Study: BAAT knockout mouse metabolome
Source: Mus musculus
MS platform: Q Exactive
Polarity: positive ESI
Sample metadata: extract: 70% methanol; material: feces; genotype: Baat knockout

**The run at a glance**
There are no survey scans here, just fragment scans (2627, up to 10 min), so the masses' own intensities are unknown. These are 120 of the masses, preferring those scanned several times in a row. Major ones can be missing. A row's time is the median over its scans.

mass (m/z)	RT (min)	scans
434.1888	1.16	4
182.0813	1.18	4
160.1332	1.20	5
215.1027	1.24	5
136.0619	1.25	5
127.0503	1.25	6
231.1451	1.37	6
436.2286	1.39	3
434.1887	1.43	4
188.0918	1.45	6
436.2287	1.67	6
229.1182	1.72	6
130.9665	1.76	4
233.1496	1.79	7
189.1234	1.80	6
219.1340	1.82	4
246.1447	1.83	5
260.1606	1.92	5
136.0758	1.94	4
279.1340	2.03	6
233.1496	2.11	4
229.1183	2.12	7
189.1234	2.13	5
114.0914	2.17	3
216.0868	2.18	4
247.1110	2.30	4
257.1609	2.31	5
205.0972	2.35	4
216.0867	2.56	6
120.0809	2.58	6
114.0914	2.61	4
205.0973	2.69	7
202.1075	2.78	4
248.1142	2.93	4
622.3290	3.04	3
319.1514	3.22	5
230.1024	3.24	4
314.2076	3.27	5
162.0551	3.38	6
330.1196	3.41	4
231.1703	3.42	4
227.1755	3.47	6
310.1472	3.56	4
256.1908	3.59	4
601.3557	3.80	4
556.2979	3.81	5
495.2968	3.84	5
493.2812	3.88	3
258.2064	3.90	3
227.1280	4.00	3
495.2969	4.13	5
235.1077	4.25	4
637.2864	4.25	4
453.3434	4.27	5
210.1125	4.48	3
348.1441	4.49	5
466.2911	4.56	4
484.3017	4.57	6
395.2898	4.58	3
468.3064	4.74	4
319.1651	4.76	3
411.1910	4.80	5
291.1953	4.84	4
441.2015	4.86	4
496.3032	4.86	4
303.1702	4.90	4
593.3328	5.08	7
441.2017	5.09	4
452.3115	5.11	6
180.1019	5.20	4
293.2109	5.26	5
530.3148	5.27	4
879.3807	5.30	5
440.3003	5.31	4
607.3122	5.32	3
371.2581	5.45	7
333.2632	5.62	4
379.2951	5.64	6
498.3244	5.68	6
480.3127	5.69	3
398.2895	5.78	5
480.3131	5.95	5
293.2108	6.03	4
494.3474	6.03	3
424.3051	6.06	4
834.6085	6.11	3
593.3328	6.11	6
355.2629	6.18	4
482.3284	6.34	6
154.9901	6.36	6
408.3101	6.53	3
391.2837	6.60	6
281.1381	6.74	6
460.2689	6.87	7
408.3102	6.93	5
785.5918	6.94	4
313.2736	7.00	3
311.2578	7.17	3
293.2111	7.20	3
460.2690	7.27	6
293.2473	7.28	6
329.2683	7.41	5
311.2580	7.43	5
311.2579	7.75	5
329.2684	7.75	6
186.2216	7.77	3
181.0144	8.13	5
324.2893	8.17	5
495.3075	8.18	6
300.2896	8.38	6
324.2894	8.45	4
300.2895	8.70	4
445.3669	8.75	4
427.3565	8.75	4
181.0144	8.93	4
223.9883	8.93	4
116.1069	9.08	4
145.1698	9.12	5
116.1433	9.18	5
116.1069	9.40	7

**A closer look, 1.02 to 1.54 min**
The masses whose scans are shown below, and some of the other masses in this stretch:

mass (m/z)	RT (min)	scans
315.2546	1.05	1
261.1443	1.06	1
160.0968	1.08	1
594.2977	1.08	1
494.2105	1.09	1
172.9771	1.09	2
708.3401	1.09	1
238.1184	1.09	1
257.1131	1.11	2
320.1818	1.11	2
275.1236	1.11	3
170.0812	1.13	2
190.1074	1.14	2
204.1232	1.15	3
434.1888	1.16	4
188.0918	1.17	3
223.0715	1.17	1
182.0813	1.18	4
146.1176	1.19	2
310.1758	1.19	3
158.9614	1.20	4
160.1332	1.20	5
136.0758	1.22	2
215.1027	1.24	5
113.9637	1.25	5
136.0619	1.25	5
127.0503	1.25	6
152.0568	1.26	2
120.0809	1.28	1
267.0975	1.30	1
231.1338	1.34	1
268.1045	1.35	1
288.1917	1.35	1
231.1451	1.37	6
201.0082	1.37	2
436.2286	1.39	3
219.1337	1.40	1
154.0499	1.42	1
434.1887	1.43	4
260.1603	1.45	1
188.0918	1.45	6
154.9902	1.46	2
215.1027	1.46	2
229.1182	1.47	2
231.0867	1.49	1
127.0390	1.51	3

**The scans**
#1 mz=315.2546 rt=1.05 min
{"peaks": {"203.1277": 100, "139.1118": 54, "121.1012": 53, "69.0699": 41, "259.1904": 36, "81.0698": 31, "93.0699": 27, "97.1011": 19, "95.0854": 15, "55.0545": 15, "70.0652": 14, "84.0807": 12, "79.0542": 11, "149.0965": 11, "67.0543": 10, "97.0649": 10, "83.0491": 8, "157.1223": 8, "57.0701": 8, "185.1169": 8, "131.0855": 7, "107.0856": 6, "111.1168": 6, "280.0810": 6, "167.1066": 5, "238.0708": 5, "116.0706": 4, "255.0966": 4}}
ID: By mass alone: 157.1223 C9H17O2+, 139.1118 C9H15O+, 111.1168 C8H15+, 107.0856 C8H11+, 97.1011 C7H13+, 97.0649 C6H9O+, 95.0854 C7H11+, 93.0699 C7H9+, 84.0807 C5H10N+, 83.0491 C5H7O+, 81.0698 C6H9+, 79.0542 C6H7+, 70.0652 C4H8N+, 69.0699 C5H9+, 67.0543 C5H7+, 57.0701 C4H9+, 55.0545 C4H7+.

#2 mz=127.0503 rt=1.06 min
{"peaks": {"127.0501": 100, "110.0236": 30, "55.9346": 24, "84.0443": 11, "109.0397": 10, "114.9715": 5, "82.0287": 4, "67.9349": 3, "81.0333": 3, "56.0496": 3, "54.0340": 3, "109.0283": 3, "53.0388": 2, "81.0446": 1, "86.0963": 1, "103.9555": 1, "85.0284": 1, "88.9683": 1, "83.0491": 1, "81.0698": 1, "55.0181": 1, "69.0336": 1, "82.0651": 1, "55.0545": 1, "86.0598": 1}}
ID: [M+H]+ of C5H6N2O2, probably Thymine, Cc1cnc(O)nc1O. Class: Diazines.
Annotated peaks:
- m/z 53.0388 C4H5+ (loss of CH2N2O2)
- m/z 54.0340 C3H4N+ (loss of C2H3NO2)
- m/z 56.0496 C3H6N+ (loss of C2HNO2)
- m/z 81.0446 C4H5N2+ (loss of CH2O2)
- m/z 82.0287 C4H4NO+ (loss of CH3NO)
- m/z 84.0443 C4H6NO+ (loss of HNCO)
- m/z 109.0397 C5H5N2O+ (loss of H2O)
- m/z 110.0236 C5H4NO2+ (loss of NH3)
- m/z 127.0501 C5H7N2O2+ (precursor)
Ranked candidates for C5H6N2O2 [M+H]+:
- Thymine, Cc1cnc(O)nc1O 84%
- none of these 16%

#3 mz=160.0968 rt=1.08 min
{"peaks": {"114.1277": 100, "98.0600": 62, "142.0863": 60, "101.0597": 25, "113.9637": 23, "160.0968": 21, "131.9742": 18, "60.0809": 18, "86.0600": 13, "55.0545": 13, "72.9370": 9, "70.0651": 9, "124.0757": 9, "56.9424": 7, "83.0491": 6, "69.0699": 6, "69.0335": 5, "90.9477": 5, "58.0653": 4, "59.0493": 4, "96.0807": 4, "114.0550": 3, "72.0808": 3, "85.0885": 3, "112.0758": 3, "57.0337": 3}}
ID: C7H14NO3+; most likely C7H13NO3 as [M+H]+. No structure assigned.
Annotated peaks:
- m/z 55.0545 C4H7+
- m/z 58.0653 C3H8N+
- m/z 59.0493 C3H7O+
- m/z 60.0809 C3H10N+
- m/z 69.0335 C4H5O+ (loss of C3H9NO2)
- m/z 69.0699 C5H9+ (loss of C2H5NO3)
- m/z 70.0651 C4H8N+ (loss of C3H6O3)
- m/z 83.0491 C5H7O+ (loss of C2H7NO2)
- m/z 86.0600 C4H8NO+ (loss of C3H6O2)
- m/z 98.0600 C5H8NO+ (loss of C2H6O2)
- m/z 101.0597 C5H9O2+ (loss of C2H5NO)
- m/z 124.0757 C7H10NO+ (loss of 2 H2O)
- m/z 142.0863 C7H12NO2+ (loss of H2O)
- m/z 160.0968 C7H14NO3+ (precursor)
Ranked candidates for C7H13NO3 [M+H]+:
- 1-(2,3-dihydroxypropyl)pyrrolidin-2-one, O=C1CCCN1CC(O)CO (in silico) 12%
- none of these 88%

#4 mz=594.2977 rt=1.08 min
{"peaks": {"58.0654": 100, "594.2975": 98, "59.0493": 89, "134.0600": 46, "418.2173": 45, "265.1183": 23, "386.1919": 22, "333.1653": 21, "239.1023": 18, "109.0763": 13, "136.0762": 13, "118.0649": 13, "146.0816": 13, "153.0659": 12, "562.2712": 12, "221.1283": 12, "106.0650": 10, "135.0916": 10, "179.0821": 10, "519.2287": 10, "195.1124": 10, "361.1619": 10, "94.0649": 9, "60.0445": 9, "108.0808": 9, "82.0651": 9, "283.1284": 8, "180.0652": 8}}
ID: Best ion formula, uncertain: C24H44N5O12+. Another ion of the same compound would help confirm this.
Annotated peaks:
- m/z 58.0654 C3H8N+
- m/z 59.0493 C3H7O+
- m/z 60.0445 C2H6NO+
- m/z 82.0651 C5H8N+
- m/z 94.0649 C6H8N+
- m/z 106.0650 C7H8N+
- m/z 108.0808 C7H10N+
- m/z 109.0763 C6H9N2+
- m/z 118.0649 C8H8N+
- m/z 134.0600 C8H8NO+
- m/z 135.0916 C8H11N2+
- m/z 136.0762 C8H10NO+
- m/z 146.0816 C6H12NO3+
- m/z 153.0659 C7H9N2O2+
- m/z 179.0821 C9H11N2O2+
- m/z 180.0652 C9H10NO3+
- m/z 195.1124 C10H15N2O2+
- m/z 221.1283 C12H17N2O2+
- m/z 239.1023 C11H15N2O4+
- m/z 265.1183 C13H17N2O4+
- m/z 283.1284 C13H19N2O5+
- m/z 333.1653 C14H25N2O7+
- m/z 386.1919 C17H28N3O7+
- m/z 418.2173 C18H32N3O8+
- m/z 519.2287 C21H35N4O11+ (loss of C3H9NO)
- m/z 562.2712 C23H40N5O11+ (loss of CH4O)
- m/z 594.2975 C24H44N5O12+ (precursor)

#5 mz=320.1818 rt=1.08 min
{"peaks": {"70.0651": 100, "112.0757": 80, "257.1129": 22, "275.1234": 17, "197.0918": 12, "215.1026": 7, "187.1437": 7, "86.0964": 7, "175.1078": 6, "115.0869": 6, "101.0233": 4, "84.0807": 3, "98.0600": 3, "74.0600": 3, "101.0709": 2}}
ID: Best ion formula, uncertain: C13H26N3O6+. Another ion of the same compound would help confirm this.
Annotated peaks:
- m/z 70.0651 C4H8N+
- m/z 86.0964 C5H12N+
- m/z 101.0233 C4H5O3+
- m/z 112.0757 C6H10NO+
- m/z 115.0869 C5H11N2O+
- m/z 175.1078 C7H15N2O3+
- m/z 187.1437 C9H19N2O2+
- m/z 215.1026 C9H15N2O4+
- m/z 257.1129 C11H17N2O5+
- m/z 275.1234 C11H19N2O6+ (loss of C2H7N)

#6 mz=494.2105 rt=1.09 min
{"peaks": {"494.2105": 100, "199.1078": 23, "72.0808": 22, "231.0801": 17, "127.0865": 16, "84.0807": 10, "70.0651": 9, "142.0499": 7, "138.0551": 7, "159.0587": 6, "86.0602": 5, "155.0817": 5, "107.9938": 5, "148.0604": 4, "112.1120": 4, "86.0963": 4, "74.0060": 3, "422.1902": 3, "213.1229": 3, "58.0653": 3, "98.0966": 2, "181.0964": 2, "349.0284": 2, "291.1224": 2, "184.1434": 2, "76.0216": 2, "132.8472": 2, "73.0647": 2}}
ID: By mass alone: 155.0817 C7H11N2O2+, 148.0604 C5H10NO4+, 142.0499 C6H8NO3+, 138.0551 C7H8NO2+, 127.0865 C6H11N2O+, 112.1120 C7H14N+, 98.0966 C6H12N+, 86.0963 C5H12N+, 86.0602 C4H8NO+, 84.0807 C5H10N+, 73.0647 C4H9O+, 72.0808 C4H10N+, 70.0651 C4H8N+, 58.0653 C3H8N+. Ranked ion formulas (unconfirmed): C27H32N3O4S+, score 0.39.

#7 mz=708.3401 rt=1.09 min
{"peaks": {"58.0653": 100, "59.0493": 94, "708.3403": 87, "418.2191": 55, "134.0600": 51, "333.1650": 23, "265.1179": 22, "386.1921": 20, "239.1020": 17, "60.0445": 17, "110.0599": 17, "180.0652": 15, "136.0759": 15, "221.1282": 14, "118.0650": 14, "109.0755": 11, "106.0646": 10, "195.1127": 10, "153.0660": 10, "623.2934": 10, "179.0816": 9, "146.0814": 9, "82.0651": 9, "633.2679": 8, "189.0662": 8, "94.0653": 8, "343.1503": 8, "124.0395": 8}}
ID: By mass alone: 153.0660 C7H9N2O2+, 146.0814 C6H12NO3+, 136.0759 C8H10NO+, 124.0395 C6H6NO2+, 118.0650 C8H8N+, 110.0599 C6H8NO+, 109.0755 C6H9N2+, 106.0646 C7H8N+, 94.0653 C6H8N+, 82.0651 C5H8N+, 60.0445 C2H6NO+, 59.0493 C3H7O+, 58.0653 C3H8N+.

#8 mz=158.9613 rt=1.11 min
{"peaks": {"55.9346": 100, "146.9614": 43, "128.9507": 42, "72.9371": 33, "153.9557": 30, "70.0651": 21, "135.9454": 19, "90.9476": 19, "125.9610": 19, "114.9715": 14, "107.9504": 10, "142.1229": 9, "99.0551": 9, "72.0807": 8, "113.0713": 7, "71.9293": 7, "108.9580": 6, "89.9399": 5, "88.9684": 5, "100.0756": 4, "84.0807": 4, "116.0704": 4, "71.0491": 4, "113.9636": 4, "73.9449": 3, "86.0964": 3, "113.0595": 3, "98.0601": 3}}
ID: Reads as salt cluster ion.

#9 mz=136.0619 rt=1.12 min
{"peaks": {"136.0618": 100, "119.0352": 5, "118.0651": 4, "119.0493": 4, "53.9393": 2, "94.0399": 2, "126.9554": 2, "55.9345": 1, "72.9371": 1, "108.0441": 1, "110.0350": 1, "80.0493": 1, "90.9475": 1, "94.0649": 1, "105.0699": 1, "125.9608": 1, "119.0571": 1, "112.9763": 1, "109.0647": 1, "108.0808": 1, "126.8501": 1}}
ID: The ion is C5H6N5+.

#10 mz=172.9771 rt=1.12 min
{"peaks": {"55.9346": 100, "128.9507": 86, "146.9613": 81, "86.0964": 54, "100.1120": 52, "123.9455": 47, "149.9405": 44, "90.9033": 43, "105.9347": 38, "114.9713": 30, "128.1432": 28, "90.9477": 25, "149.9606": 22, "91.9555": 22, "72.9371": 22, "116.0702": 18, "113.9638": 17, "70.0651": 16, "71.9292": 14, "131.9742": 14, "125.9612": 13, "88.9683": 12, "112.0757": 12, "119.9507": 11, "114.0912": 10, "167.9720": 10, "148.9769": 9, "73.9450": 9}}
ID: Reads as inorganic or metal-containing ion.

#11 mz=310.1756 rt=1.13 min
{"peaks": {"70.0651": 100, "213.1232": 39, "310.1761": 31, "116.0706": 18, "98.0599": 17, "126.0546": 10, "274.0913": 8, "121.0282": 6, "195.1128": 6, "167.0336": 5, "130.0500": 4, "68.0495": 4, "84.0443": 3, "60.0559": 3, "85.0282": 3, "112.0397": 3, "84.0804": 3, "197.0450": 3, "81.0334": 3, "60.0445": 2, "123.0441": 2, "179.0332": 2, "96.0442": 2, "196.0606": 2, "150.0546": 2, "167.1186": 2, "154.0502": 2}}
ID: Likely Pro-Pro-Pro, O=C(O)C1CCCN1C(=O)C1CCCN1C(=O)C1CCCN1 or a close isomer (C15H23N3O4, [M+H]+). Class: Polypeptides.
Annotated peaks:
- m/z 70.0651 C4H8N+
- m/z 98.0599 C5H8NO+
- m/z 116.0706 C5H10NO2+
- m/z 121.0282 C7H5O2+
- m/z 126.0546 C6H8NO2+
- m/z 130.0500 C5H8NO3+
- m/z 167.0336 C8H7O4+
- m/z 195.1128 C10H15N2O2+
- m/z 213.1232 C10H17N2O3+ (loss of C5H7NO)
- m/z 310.1761 C15H24N3O4+ (precursor)

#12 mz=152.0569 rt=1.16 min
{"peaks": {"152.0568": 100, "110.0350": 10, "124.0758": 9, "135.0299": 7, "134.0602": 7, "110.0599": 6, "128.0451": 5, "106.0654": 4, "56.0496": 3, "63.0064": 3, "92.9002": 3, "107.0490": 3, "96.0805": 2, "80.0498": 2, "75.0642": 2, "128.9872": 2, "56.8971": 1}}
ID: The ion is C5H6N5O+.

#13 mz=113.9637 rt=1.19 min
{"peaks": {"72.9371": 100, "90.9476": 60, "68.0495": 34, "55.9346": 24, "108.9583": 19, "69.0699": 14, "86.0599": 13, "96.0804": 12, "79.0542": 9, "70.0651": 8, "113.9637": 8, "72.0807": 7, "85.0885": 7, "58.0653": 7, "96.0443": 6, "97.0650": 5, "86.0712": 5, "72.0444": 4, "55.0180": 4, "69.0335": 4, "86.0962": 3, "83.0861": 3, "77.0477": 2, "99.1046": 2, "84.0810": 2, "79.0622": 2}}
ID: Likely iron adduct ion: FeC2H4NO+.

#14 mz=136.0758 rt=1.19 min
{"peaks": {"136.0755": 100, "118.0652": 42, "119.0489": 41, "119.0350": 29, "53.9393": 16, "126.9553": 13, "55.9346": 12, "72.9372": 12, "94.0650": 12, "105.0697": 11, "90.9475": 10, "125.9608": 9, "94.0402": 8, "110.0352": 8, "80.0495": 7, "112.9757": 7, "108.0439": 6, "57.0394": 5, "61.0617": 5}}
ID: The ion is C8H10NO+. Possibly formed in the source.

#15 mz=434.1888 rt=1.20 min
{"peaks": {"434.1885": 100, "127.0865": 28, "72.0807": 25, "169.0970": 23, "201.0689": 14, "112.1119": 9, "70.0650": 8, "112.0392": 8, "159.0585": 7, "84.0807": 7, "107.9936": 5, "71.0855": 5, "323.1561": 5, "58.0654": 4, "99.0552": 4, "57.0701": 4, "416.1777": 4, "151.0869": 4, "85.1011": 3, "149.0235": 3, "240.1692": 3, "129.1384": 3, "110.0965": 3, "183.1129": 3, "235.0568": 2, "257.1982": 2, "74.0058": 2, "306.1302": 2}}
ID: Best ion formula, uncertain: C17H32N5O4S2+.
Annotated peaks:
- m/z 57.0701 C4H9+
- m/z 58.0654 C3H8N+
- m/z 70.0650 C4H8N+
- m/z 71.0855 C5H11+
- m/z 72.0807 C4H10N+
- m/z 74.0058 C2H4NS+
- m/z 84.0807 C5H10N+
- m/z 85.1011 C6H13+
- m/z 99.0552 C4H7N2O+
- m/z 107.9936 C2H6NS2+
- m/z 110.0965 C7H12N+
- m/z 112.0392 C5H6NO2+
- m/z 112.1119 C7H14N+
- m/z 127.0865 C6H11N2O+
- m/z 129.1384 C7H17N2+
- m/z 149.0235 C8H5O3+
- m/z 151.0869 C8H11N2O+
- m/z 159.0585 C6H11N2OS+
- m/z 169.0970 C8H13N2O2+
- m/z 183.1129 C9H15N2O2+
- m/z 306.1302 C12H24N3O2S2+
- m/z 323.1561 C12H27N4O2S2+
- m/z 416.1777 C17H30N5O3S2+ (loss of H2O)
- m/z 434.1885 C17H32N5O4S2+ (precursor)

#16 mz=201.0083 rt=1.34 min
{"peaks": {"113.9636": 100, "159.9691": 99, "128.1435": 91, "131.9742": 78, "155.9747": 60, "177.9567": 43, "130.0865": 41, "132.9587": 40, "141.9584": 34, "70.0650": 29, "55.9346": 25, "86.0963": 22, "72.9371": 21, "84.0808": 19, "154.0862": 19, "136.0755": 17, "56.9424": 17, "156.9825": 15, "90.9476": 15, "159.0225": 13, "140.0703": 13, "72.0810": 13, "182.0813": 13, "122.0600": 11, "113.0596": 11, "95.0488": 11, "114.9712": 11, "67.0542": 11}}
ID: Reads as inorganic or metal-containing ion.

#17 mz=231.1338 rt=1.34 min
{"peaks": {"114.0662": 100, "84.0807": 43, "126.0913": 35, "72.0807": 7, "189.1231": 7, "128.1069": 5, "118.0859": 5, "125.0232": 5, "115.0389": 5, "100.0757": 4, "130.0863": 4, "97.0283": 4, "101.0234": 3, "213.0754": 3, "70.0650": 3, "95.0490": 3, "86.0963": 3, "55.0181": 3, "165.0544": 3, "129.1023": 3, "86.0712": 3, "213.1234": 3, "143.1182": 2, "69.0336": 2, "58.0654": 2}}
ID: The ion is C10H19N2O4+.

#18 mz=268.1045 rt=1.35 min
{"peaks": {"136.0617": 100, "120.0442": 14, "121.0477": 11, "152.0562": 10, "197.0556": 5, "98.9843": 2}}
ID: Tentatively Adenosine, Nc1ncnc2c1ncn2C1OC(CO)C(O)C1O (C10H13N5O4, [M+H]+). Class: Purine nucleosides.
Annotated peaks:
- m/z 120.0442 C7H6NO+
- m/z 136.0617 C5H6N5+
- m/z 152.0562 C5H6N5O+
- m/z 197.0556 C8H9N2O4+ (loss of C2H5N3)
Ranked candidates for C10H13N5O4 [M+H]+:
- Adenosine, Nc1ncnc2c1ncn2C1OC(CO)C(O)C1O 67%
- none of these 33%

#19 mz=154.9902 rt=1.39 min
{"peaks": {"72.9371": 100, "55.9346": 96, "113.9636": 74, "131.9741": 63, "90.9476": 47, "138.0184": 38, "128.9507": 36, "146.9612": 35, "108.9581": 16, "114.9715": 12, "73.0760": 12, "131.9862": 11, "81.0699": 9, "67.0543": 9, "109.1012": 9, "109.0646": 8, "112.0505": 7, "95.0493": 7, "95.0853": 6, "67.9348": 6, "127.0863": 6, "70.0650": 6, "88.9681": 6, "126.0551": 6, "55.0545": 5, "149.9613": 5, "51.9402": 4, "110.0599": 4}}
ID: Reads as inorganic or metal-containing ion.

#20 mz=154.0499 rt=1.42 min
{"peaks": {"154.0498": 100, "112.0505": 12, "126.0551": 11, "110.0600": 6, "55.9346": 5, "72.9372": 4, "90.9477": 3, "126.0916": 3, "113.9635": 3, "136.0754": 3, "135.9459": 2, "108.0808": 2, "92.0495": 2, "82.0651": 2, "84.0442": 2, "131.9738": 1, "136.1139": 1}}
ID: C7H8NO3+; most likely C7H7NO3 as [M+H]+. No structure assigned.

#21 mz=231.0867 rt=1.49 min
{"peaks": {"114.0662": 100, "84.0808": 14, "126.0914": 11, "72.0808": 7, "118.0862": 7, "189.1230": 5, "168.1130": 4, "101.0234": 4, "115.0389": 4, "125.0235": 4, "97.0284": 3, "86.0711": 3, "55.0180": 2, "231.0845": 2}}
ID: By mass alone: 126.0914 C7H12NO+, 114.0662 C4H8N3O+, 84.0808 C5H10N+, 72.0808 C4H10N+.

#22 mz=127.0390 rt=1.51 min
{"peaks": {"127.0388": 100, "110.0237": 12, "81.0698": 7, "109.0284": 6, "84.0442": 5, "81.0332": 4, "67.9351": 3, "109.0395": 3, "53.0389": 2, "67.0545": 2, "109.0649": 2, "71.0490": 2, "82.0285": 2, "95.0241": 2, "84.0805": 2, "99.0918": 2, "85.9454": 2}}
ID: Mass differences fit H2O to 109.0284, CH2O2 to 81.0332, C2H2O3 to 53.0389. By mass alone: 109.0284 C6H5O2+, 95.0241 C4H3N2O+, 82.0285 C4H4NO+, 81.0332 C5H5O+, 71.0490 C4H7O+, 67.0545 C5H7+, 53.0389 C4H5+.

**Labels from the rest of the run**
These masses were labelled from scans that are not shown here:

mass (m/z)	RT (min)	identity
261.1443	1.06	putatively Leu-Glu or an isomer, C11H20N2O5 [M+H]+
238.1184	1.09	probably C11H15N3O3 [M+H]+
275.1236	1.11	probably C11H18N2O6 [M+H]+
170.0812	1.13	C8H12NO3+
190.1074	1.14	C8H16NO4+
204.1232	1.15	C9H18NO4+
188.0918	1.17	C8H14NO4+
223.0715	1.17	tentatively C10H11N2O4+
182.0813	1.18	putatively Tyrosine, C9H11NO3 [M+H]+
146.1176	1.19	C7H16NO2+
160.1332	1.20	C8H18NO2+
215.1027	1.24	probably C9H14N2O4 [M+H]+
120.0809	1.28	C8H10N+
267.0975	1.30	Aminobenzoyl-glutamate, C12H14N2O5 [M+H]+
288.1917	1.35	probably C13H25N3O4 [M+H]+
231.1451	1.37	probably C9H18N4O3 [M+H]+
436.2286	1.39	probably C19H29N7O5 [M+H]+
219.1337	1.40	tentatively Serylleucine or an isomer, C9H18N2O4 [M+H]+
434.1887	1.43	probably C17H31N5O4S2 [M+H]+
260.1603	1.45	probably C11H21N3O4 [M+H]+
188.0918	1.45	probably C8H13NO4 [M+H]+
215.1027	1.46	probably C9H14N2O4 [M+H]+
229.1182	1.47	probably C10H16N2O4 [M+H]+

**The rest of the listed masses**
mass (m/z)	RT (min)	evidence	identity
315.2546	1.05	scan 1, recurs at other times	unassigned (perhaps background, or a peak's tail)
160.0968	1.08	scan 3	probably C7H13NO3 [M+H]+
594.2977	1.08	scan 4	tentatively C24H44N5O12+
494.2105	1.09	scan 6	unassigned
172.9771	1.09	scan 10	probably an inorganic or metal-containing ion
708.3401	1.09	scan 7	unassigned
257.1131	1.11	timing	probably [M+H-H2O]+ of the molecule that gives 275.1236 (C11H18N2O6)
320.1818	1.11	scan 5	tentatively C13H26N3O6+
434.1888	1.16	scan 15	tentatively C17H32N5O4S2+
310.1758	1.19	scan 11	likely Pro-Pro-Pro or an isomer, C15H23N3O4 [M+H]+
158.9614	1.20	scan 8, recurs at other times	probably a salt cluster ion (perhaps background, or a peak's tail)
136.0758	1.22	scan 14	probably C8H10NO+
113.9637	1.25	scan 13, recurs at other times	probably an iron adduct ion (perhaps background, or a peak's tail)
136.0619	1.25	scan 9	probably C5H6N5+
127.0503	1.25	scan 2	likely Thymine, C5H6N2O2 [M+H]+
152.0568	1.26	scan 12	probably C5H6N5O+
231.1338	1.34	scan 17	probably C10H19N2O4+
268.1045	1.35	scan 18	tentatively Adenosine, C10H13N5O4 [M+H]+
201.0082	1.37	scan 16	probably an inorganic or metal-containing ion
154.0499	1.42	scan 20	probably C7H7NO3 [M+H]+
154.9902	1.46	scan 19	probably an inorganic or metal-containing ion
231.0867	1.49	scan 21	unassigned
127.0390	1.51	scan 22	unassigned

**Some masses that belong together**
- At 1.11 min, 2 masses probably come from one molecule, C11H18N2O6: 275.1236 [M+H]+ and 257.1131 [M+H-H2O]+.